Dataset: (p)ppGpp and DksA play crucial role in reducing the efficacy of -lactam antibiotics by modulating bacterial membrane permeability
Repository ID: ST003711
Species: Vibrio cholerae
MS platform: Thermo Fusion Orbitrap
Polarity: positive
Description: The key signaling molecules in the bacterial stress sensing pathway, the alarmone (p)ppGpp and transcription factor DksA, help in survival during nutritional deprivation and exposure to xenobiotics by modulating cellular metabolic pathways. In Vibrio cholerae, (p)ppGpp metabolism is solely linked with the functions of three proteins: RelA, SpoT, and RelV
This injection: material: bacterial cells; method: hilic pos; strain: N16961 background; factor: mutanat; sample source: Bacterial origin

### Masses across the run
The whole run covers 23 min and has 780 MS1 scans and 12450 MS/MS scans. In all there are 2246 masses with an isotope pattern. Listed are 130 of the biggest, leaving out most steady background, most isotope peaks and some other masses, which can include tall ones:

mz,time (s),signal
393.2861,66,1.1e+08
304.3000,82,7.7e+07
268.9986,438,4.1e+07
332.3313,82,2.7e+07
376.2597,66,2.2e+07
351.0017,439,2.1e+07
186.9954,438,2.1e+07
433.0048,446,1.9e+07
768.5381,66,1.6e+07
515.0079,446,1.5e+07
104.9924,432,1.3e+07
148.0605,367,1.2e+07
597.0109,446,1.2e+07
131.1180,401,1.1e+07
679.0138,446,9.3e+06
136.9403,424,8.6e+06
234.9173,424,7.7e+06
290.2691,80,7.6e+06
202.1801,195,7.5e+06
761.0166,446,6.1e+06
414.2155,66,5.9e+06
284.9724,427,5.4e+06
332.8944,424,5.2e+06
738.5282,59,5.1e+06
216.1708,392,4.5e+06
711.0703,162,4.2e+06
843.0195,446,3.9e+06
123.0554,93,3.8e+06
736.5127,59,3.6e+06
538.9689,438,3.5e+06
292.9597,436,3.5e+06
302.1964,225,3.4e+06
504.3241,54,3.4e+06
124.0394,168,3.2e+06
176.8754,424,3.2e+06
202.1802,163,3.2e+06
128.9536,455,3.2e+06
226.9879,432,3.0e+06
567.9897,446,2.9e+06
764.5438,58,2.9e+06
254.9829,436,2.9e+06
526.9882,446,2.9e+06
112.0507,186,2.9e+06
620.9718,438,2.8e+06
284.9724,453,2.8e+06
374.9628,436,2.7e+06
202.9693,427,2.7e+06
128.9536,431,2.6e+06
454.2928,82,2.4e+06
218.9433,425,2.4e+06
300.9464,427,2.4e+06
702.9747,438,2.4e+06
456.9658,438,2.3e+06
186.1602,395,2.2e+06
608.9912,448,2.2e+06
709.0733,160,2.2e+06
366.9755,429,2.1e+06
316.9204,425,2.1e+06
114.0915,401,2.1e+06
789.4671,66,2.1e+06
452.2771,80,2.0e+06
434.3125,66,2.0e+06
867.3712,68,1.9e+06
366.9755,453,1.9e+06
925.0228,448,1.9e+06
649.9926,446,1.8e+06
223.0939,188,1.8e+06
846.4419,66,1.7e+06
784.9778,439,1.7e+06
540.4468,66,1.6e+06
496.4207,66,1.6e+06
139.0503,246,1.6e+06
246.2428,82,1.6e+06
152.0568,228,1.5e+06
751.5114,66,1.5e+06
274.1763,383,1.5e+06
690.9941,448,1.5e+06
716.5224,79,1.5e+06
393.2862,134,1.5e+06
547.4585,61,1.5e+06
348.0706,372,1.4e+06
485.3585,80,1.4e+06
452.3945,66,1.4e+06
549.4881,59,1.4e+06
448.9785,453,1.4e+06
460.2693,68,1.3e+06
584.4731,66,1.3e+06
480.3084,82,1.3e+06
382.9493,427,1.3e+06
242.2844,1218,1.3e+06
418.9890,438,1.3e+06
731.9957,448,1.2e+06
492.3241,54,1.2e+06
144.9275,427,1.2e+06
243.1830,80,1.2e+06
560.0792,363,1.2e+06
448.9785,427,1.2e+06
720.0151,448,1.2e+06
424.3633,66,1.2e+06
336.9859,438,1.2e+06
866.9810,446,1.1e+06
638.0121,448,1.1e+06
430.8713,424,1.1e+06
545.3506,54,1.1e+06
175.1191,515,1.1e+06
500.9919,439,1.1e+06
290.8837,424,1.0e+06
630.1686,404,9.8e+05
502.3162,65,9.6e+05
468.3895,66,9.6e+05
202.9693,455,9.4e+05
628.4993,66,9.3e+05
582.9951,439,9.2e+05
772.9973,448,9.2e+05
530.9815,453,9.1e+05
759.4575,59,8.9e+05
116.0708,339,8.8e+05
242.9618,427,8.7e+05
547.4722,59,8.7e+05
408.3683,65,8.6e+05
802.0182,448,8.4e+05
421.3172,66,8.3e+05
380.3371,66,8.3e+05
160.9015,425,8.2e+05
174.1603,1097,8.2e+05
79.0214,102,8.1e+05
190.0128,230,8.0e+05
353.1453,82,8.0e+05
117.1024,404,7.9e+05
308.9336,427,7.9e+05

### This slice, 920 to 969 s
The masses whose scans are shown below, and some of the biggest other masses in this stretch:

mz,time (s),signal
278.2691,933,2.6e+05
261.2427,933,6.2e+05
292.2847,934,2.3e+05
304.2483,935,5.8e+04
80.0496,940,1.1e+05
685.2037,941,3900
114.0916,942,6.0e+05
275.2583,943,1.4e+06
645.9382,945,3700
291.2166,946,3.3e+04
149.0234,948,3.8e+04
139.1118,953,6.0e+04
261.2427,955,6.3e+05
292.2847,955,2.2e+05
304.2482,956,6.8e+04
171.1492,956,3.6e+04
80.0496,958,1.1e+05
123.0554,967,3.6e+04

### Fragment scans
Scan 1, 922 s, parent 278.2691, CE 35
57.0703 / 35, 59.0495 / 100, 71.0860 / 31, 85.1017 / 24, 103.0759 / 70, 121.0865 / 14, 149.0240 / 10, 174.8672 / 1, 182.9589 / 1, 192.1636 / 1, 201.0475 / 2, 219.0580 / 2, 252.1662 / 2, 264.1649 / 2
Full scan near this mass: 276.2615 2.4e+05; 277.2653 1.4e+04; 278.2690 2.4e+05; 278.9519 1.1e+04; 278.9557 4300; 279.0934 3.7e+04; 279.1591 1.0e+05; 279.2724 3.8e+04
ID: Tentatively 1-[2-(2-methoxyethoxy)ethoxy]decane, CCCCCCCCCCOCCOCCOC or a related isomer (C15H32O3, [M+NH4]+). Class: Organooxygen compounds.
Peak formulas, by exact mass: 121.0865: C5H13O3+ (C10H23N lost); 103.0759: C5H11O2+; 85.1017: C6H13+; 71.0860: C5H11+; 59.0495: C3H7O+; 57.0703: C4H9+

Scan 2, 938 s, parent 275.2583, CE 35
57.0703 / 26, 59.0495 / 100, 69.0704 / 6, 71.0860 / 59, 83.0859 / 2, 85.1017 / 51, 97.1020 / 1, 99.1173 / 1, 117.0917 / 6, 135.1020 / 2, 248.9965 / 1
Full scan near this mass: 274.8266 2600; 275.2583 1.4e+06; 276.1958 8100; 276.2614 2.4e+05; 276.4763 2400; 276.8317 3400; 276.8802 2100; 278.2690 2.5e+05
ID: Ion C16H35O3+, likely [M+H]+ of C16H34O3; structure open.
Chance of each structure for C16H34O3 [M+H]+: 1-(1-decoxypropan-2-yloxy)propan-2-ol, CCCCCCCCCCOCC(C)OCC(C)O 0.11; CC(C)CCCC(C)CCOCC(C)OCC(C)O (in silico) 0.08; none of these 0.81
Peak formulas, by exact mass: 117.0917: C6H13O2+ (C10H22O lost); 85.1017: C6H13+ (C10H22O3 lost); 71.0860: C5H11+; 69.0704: C5H9+; 59.0495: C3H7O+; 57.0703: C4H9+

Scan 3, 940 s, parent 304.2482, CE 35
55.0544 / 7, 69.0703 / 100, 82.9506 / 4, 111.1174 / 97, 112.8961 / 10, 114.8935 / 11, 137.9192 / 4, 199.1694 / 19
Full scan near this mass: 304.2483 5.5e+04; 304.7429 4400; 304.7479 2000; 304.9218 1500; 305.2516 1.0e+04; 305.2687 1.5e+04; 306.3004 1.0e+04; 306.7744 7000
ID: Best structure, with high confidence: 2,2,4-Trimethyl-1,3-pentadienol diisobutyrate, CC(C)C(=O)OCC(C)(C)C(OC(=O)C(C)C)C(C)C (C16H30O4, [M+NH4]+). Class: Carboxylic acids and derivatives.
Chance of each structure for C16H30O4 [M+NH4]+: 2,2,4-Trimethyl-1,3-pentadienol diisobutyrate, CC(C)C(=O)OCC(C)(C)C(OC(=O)C(C)C)C(C)C 0.91; none of these 0.09
Peak formulas, by exact mass: 199.1694: C12H23O2+ (C4H11NO2 lost); 111.1174: C8H15+ (C8H19NO4 lost); 69.0703: C5H9+; 55.0544: C4H7+

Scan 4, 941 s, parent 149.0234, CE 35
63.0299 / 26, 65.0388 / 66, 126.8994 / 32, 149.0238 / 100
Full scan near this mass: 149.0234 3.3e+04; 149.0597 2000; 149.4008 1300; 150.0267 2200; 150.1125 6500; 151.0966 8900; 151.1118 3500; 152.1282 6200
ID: The ion is C8H5O3+.
Peak formulas, by exact mass: 149.0238: C8H5O3+ (precursor); 65.0388: C5H5+ (C3O3 lost)

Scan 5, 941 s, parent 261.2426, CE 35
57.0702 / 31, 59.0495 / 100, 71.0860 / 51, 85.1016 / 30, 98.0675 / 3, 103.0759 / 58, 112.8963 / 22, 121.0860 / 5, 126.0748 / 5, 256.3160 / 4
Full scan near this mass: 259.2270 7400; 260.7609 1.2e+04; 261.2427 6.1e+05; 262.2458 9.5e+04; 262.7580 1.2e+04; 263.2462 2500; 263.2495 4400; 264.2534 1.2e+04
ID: Ion C15H33O3+, likely [M+H]+ of C15H32O3; structure open. Class: Organooxygen compounds.
Chance of each structure for C15H32O3 [M+H]+: 1-[2-(2-methoxyethoxy)ethoxy]decane, CCCCCCCCCCOCCOCCOC 0.45; none of these 0.55
Peak formulas, by exact mass: 121.0860: C5H13O3+ (C10H20 lost); 103.0759: C5H11O2+ (C10H22O lost); 85.1016: C6H13+ (C9H20O3 lost); 71.0860: C5H11+ (C10H22O3 lost); 59.0495: C3H7O+; 57.0702: C4H9+

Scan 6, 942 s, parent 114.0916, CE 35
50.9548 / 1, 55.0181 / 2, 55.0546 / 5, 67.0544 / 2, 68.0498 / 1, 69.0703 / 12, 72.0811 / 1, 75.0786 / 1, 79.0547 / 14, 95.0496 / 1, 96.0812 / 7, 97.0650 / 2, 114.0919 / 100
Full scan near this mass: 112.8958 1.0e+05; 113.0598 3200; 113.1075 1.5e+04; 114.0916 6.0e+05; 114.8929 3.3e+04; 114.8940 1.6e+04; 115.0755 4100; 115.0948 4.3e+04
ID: The ion is C6H12NO+.
Peak formulas, by exact mass: 114.0919: C6H12NO+ (precursor); 97.0650: C6H9O+ (NH3 lost); 96.0812: C6H10N+ (H2O lost); 79.0547: C6H7+ (H2O + NH3 lost); 72.0811: C4H10N+ (C2H2O lost); 69.0703: C5H9+ (CH3NO lost); 68.0498: C4H6N+ (C2H6O lost); 67.0544: C5H7+ (CH5NO lost); 55.0546: C4H7+ (C2H5NO lost); 55.0181: C3H3O+ (C3H9N lost)

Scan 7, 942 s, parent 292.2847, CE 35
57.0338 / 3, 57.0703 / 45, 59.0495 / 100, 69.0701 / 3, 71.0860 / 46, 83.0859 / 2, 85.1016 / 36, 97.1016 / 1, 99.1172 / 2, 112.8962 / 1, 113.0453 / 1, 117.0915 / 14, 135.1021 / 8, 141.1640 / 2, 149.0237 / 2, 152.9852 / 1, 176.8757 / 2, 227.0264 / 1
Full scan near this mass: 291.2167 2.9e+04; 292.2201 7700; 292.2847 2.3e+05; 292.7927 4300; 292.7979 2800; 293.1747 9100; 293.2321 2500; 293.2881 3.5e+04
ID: Ion C16H38NO3+, likely [M+NH4]+ of C16H34O3; structure open.
Peak formulas, by exact mass: 135.1021: C6H15O3+ (C10H23N lost); 117.0915: C6H13O2+; 85.1016: C6H13+; 71.0860: C5H11+; 59.0495: C3H7O+; 57.0703: C4H9+

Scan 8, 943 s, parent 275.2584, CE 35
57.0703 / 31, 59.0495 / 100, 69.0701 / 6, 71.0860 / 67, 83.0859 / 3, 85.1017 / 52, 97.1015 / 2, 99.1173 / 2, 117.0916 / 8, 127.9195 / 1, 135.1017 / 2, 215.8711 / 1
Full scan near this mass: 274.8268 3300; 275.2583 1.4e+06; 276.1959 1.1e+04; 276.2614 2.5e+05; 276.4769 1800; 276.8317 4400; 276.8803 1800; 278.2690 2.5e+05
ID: Ion C16H35O3+, likely [M+H]+ of C16H34O3; structure open.
Chance of each structure for C16H34O3 [M+H]+: 1-(1-decoxypropan-2-yloxy)propan-2-ol, CCCCCCCCCCOCC(C)OCC(C)O 0.11; CC(C)CCCC(C)CCOCC(C)OCC(C)O (in silico) 0.08; none of these 0.81
Peak formulas, by exact mass: 117.0916: C6H13O2+ (C10H22O lost); 85.1017: C6H13+ (C10H22O3 lost); 71.0860: C5H11+; 69.0701: C5H9+; 59.0495: C3H7O+; 57.0703: C4H9+

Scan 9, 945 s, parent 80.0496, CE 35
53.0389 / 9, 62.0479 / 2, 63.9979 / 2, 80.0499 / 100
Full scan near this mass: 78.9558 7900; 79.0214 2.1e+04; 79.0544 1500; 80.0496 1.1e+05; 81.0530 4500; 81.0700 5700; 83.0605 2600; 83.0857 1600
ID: The ion is C5H6N+. Possibly formed in the source.
Peak formulas, by exact mass: 80.0499: C5H6N+ (precursor); 53.0389: C4H5+ (HCN lost)

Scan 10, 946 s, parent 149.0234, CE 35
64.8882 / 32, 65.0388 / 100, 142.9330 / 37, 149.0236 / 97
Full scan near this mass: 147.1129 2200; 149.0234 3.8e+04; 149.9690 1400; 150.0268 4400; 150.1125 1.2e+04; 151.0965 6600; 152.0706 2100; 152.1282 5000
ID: The ion is C8H5O3+.
Peak formulas, by exact mass: 149.0236: C8H5O3+ (precursor); 65.0388: C5H5+ (C3O3 lost)

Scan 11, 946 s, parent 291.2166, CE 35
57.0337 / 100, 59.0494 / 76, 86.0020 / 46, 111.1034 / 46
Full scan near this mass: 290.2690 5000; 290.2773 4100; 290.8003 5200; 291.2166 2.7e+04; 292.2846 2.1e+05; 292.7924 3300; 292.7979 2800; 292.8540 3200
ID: The ion is C15H31O5+.
Chance of each structure: 2-[2-[2-(2-prop-2-enoxypropoxy)propoxy]propoxy]propan-1-ol, C=CCOC(C)COC(C)COC(C)COC(C)CO as [M+H]+ 0.07; PPG (5), CC(O)COC(C)COC(C)COC(C)COC(C)CO as [M+H-H2O]+ 0.03; none of these 0.90
Peak formulas, by exact mass: 59.0494: C3H7O+; 57.0337: C3H5O+

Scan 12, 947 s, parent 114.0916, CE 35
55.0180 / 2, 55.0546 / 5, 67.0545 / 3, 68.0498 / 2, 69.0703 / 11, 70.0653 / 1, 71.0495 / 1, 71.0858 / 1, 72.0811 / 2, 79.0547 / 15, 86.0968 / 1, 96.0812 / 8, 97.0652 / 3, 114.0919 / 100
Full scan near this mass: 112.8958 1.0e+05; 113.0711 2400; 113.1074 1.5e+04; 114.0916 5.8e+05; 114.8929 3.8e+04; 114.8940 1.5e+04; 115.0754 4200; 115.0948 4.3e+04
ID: The ion is C6H12NO+.
Peak formulas, by exact mass: 114.0919: C6H12NO+ (precursor); 97.0652: C6H9O+ (NH3 lost); 96.0812: C6H10N+ (H2O lost); 86.0968: C5H12N+ (CO lost); 79.0547: C6H7+ (H2O + NH3 lost); 72.0811: C4H10N+ (C2H2O lost); 71.0858: C5H11+ (HNCO lost); 71.0495: C4H7O+ (C2H5N lost); 70.0653: C4H8N+ (C2H4O lost); 69.0703: C5H9+ (CH3NO lost); 68.0498: C4H6N+ (C2H6O lost); 67.0545: C5H7+ (CH5NO lost); 55.0546: C4H7+ (C2H5NO lost); 55.0180: C3H3O+ (C3H9N lost)

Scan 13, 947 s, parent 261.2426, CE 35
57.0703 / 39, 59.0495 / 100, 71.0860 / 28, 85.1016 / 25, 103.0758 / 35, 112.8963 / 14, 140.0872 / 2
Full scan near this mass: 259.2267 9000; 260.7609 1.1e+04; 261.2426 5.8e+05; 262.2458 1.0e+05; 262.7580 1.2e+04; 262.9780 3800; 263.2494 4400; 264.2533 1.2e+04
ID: Ion C15H33O3+, likely [M+H]+ of C15H32O3; structure open. Class: Organooxygen compounds.
Chance of each structure for C15H32O3 [M+H]+: 1-[2-(2-methoxyethoxy)ethoxy]decane, CCCCCCCCCCOCCOCCOC 0.45; none of these 0.55
Peak formulas, by exact mass: 103.0758: C5H11O2+ (C10H22O lost); 85.1016: C6H13+ (C9H20O3 lost); 71.0860: C5H11+ (C10H22O3 lost); 59.0495: C3H7O+; 57.0703: C4H9+

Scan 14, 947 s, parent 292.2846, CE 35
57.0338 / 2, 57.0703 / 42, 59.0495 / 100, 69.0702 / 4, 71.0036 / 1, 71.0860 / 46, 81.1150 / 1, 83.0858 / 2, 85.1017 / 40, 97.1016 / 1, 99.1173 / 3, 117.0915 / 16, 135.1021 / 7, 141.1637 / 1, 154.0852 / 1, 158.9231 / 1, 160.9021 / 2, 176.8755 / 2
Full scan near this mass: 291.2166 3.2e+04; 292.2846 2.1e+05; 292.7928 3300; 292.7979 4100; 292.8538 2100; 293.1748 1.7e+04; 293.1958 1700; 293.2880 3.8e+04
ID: Ion C16H38NO3+, likely [M+NH4]+ of C16H34O3; structure open.
Peak formulas, by exact mass: 135.1021: C6H15O3+ (C10H23N lost); 117.0915: C6H13O2+; 85.1017: C6H13+; 71.0860: C5H11+; 69.0702: C5H9+; 59.0495: C3H7O+; 57.0703: C4H9+

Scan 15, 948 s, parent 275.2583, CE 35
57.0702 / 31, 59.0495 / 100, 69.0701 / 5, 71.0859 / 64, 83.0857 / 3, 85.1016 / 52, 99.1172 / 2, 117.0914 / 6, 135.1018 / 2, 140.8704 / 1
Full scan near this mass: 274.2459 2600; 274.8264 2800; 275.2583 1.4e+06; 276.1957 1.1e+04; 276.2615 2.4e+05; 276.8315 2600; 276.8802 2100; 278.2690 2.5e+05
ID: Ion C16H35O3+, likely [M+H]+ of C16H34O3; structure open.
Chance of each structure for C16H34O3 [M+H]+: 1-(1-decoxypropan-2-yloxy)propan-2-ol, CCCCCCCCCCOCC(C)OCC(C)O 0.11; CC(C)CCCC(C)CCOCC(C)OCC(C)O (in silico) 0.08; none of these 0.81
Peak formulas, by exact mass: 117.0914: C6H13O2+ (C10H22O lost); 85.1016: C6H13+ (C10H22O3 lost); 71.0859: C5H11+; 69.0701: C5H9+; 59.0495: C3H7O+; 57.0702: C4H9+

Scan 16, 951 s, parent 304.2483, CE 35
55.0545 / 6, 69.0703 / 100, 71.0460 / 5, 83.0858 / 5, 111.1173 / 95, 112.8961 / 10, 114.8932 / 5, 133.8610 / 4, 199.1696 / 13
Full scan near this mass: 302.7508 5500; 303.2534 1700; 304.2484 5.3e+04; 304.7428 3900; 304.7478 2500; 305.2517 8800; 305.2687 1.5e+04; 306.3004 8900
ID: Best structure, with high confidence: 2,2,4-Trimethyl-1,3-pentadienol diisobutyrate, CC(C)C(=O)OCC(C)(C)C(OC(=O)C(C)C)C(C)C (C16H30O4, [M+NH4]+). Class: Carboxylic acids and derivatives.
Chance of each structure for C16H30O4 [M+NH4]+: 2,2,4-Trimethyl-1,3-pentadienol diisobutyrate, CC(C)C(=O)OCC(C)(C)C(OC(=O)C(C)C)C(C)C 0.91; none of these 0.09
Peak formulas, by exact mass: 199.1696: C12H23O2+ (C4H11NO2 lost); 111.1173: C8H15+ (C8H19NO4 lost); 83.0858: C6H11+; 69.0703: C5H9+; 55.0545: C4H7+

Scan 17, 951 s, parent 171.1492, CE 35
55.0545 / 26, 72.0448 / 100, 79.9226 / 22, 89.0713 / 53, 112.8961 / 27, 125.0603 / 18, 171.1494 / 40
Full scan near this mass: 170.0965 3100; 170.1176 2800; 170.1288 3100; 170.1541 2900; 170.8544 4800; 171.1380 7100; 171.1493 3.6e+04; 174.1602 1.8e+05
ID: Ion C9H19N2O+, likely [M+H]+ of C9H18N2O; structure open.
Chance of each structure for C9H18N2O [M+H]+: 3-Cyclohexyl-1,1-dimethylurea, CN(C)C(=O)NC1CCCCC1 0.25; none of these 0.75
Peak formulas, by exact mass: 171.1494: C9H19N2O+ (precursor); 89.0713: C3H9N2O+ (C6H10 lost); 72.0448: C3H6NO+ (C6H13N lost); 55.0545: C4H7+ (C5H12N2O lost)

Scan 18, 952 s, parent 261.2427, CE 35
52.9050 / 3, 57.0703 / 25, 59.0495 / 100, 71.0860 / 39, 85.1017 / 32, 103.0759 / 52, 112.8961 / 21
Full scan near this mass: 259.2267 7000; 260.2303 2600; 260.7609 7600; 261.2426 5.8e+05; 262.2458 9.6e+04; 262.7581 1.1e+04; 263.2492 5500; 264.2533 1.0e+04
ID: Ion C15H33O3+, likely [M+H]+ of C15H32O3; structure open. Class: Organooxygen compounds.
Chance of each structure for C15H32O3 [M+H]+: 1-[2-(2-methoxyethoxy)ethoxy]decane, CCCCCCCCCCOCCOCCOC 0.45; none of these 0.55
Peak formulas, by exact mass: 103.0759: C5H11O2+ (C10H22O lost); 85.1017: C6H13+ (C9H20O3 lost); 71.0860: C5H11+ (C10H22O3 lost); 59.0495: C3H7O+; 57.0703: C4H9+

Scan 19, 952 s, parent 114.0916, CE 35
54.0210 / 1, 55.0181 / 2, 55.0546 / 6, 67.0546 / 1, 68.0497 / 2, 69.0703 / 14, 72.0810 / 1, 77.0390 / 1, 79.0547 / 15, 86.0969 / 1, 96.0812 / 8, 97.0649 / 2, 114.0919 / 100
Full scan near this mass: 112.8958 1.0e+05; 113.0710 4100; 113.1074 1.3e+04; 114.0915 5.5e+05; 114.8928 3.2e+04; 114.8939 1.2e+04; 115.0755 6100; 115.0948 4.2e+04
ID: The ion is C6H12NO+.
Peak formulas, by exact mass: 114.0919: C6H12NO+ (precursor); 97.0649: C6H9O+ (NH3 lost); 96.0812: C6H10N+ (H2O lost); 86.0969: C5H12N+ (CO lost); 79.0547: C6H7+ (H2O + NH3 lost); 72.0810: C4H10N+ (C2H2O lost); 69.0703: C5H9+ (CH3NO lost); 68.0497: C4H6N+ (C2H6O lost); 67.0546: C5H7+ (CH5NO lost); 55.0546: C4H7+ (C2H5NO lost); 55.0181: C3H3O+ (C3H9N lost)

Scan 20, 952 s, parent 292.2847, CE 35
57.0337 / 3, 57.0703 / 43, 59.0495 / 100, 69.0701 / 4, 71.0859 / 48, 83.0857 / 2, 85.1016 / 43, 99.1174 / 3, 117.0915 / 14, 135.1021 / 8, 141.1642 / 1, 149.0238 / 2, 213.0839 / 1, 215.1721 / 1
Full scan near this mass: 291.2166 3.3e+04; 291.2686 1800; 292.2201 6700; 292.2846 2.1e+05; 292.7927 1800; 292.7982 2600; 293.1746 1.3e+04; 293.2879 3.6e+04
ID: Ion C16H38NO3+, likely [M+NH4]+ of C16H34O3; structure open.
Peak formulas, by exact mass: 135.1021: C6H15O3+ (C10H23N lost); 117.0915: C6H13O2+; 85.1016: C6H13+; 71.0859: C5H11+; 59.0495: C3H7O+; 57.0703: C4H9+

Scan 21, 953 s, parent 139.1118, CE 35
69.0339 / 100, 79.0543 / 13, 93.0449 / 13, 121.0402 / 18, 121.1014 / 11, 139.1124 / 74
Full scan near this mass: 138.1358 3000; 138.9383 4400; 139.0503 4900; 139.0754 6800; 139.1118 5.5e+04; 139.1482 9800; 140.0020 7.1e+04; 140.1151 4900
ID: The ion is C9H15O+. Class: Organooxygen compounds.
Peak formulas, by exact mass: 139.1124: C9H15O+ (precursor); 121.1014: C9H13+ (H2O lost); 79.0543: C6H7+ (C3H8O lost); 69.0339: C4H5O+ (C5H10 lost)

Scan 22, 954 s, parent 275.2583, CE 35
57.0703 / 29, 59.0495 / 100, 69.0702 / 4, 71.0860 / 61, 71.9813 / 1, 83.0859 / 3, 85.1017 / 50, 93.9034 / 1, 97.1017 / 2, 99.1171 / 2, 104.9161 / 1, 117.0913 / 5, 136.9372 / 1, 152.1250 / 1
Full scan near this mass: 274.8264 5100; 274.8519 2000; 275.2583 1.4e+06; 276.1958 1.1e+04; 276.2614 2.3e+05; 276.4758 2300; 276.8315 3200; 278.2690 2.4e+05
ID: Ion C16H35O3+, likely [M+H]+ of C16H34O3; structure open.
Chance of each structure for C16H34O3 [M+H]+: 1-(1-decoxypropan-2-yloxy)propan-2-ol, CCCCCCCCCCOCC(C)OCC(C)O 0.11; CC(C)CCCC(C)CCOCC(C)OCC(C)O (in silico) 0.08; none of these 0.81
Peak formulas, by exact mass: 117.0913: C6H13O2+ (C10H22O lost); 85.1017: C6H13+ (C10H22O3 lost); 71.0860: C5H11+; 69.0702: C5H9+; 59.0495: C3H7O+; 57.0703: C4H9+

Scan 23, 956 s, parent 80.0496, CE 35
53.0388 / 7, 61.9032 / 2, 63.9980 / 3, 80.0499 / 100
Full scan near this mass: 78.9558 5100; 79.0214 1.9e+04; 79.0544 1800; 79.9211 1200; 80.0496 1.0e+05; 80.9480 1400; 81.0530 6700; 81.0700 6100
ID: The ion is C5H6N+.
Peak formulas, by exact mass: 80.0499: C5H6N+ (precursor); 53.0388: C4H5+ (HCN lost)

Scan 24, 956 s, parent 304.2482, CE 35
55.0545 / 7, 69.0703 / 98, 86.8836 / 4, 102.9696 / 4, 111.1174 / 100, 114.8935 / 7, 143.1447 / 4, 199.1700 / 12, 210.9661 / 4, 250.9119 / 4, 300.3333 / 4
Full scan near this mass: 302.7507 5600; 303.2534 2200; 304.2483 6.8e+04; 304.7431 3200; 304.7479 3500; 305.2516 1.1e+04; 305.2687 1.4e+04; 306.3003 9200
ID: Best structure, with high confidence: 2,2,4-Trimethyl-1,3-pentadienol diisobutyrate, CC(C)C(=O)OCC(C)(C)C(OC(=O)C(C)C)C(C)C (C16H30O4, [M+NH4]+).
Chance of each structure for C16H30O4 [M+NH4]+: 2,2,4-Trimethyl-1,3-pentadienol diisobutyrate, CC(C)C(=O)OCC(C)(C)C(OC(=O)C(C)C)C(C)C 0.90; none of these 0.10
Peak formulas, by exact mass: 199.1700: C12H23O2+ (C4H11NO2 lost); 143.1447: C9H19O+ (C7H15NO3 lost); 111.1174: C8H15+ (C8H19NO4 lost); 69.0703: C5H9+; 55.0545: C4H7+

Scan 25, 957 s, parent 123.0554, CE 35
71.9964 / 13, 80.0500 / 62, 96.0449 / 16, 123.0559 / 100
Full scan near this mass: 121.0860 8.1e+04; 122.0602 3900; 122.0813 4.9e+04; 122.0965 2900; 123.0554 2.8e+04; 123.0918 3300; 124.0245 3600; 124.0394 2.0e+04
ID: Ion C6H7N2O+, likely [M+H]+ of C6H6N2O; structure open.
Chance of each structure for C6H6N2O [M+H]+: Nicotinamide, NC(=O)c1cccnc1 0.26; Isonicotinamide, NC(=O)c1ccncc1 0.17; none of these 0.57
Peak formulas, by exact mass: 123.0559: C6H7N2O+ (precursor); 96.0449: C5H6NO+ (HCN lost); 80.0500: C5H6N+ (HNCO lost)

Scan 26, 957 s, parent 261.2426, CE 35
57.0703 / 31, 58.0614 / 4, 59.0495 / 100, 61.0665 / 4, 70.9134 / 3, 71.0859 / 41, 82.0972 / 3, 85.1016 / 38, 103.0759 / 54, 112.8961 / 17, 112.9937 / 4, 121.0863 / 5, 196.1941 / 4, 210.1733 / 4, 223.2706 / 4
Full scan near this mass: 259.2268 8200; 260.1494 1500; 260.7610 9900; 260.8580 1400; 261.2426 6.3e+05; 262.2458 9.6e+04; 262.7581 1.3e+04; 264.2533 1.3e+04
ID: Ion C15H33O3+, likely [M+H]+ of C15H32O3; structure open. Class: Organooxygen compounds.
Chance of each structure for C15H32O3 [M+H]+: 1-[2-(2-methoxyethoxy)ethoxy]decane, CCCCCCCCCCOCCOCCOC 0.45; none of these 0.55
Peak formulas, by exact mass: 121.0863: C5H13O3+ (C10H20 lost); 103.0759: C5H11O2+ (C10H22O lost); 85.1016: C6H13+ (C9H20O3 lost); 71.0859: C5H11+ (C10H22O3 lost); 59.0495: C3H7O+; 57.0703: C4H9+

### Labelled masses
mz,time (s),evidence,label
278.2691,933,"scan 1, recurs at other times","tentatively 1-[2-(2-methoxyethoxy)ethoxy]decane or an isomer, C15H32O3 [M+NH4]+, usually a lab contaminant (perhaps background, or a peak's tail)"
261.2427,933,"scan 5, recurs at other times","probably C15H32O3 [M+H]+ (perhaps background, or a peak's tail)"
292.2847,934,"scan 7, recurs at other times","probably C16H34O3 [M+NH4]+ (perhaps background, or a peak's tail)"
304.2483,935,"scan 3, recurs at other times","2,2,4-Trimethyl-1,3-pentadienol diisobutyrate, C16H30O4 [M+NH4]+, usually a lab contaminant (perhaps background, or a peak's tail)"
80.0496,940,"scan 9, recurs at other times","C5H6N+ (perhaps background, or a peak's tail)"
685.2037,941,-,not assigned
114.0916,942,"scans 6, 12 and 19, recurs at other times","C6H12NO+ (perhaps background, or a peak's tail)"
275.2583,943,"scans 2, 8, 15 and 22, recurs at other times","probably C16H34O3 [M+H]+ (perhaps background, or a peak's tail)"
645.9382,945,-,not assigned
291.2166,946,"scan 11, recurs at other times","C15H31O5+ (perhaps background, or a peak's tail)"
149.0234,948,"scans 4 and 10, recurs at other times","C8H5O3+ (perhaps background, or a peak's tail)"
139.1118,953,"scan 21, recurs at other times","C9H15O+ (perhaps background, or a peak's tail)"
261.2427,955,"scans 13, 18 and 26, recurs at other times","probably C15H32O3 [M+H]+ (perhaps background, or a peak's tail)"
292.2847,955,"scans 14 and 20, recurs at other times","probably C16H34O3 [M+NH4]+ (perhaps background, or a peak's tail)"
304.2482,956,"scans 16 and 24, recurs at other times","2,2,4-Trimethyl-1,3-pentadienol diisobutyrate, C16H30O4 [M+NH4]+, usually a lab contaminant (perhaps background, or a peak's tail)"
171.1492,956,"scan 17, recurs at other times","probably C9H18N2O [M+H]+ (perhaps background, or a peak's tail)"
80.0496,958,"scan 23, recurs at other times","C5H6N+ (perhaps background, or a peak's tail)"
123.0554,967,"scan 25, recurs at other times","probably C6H6N2O [M+H]+ (perhaps background, or a peak's tail)"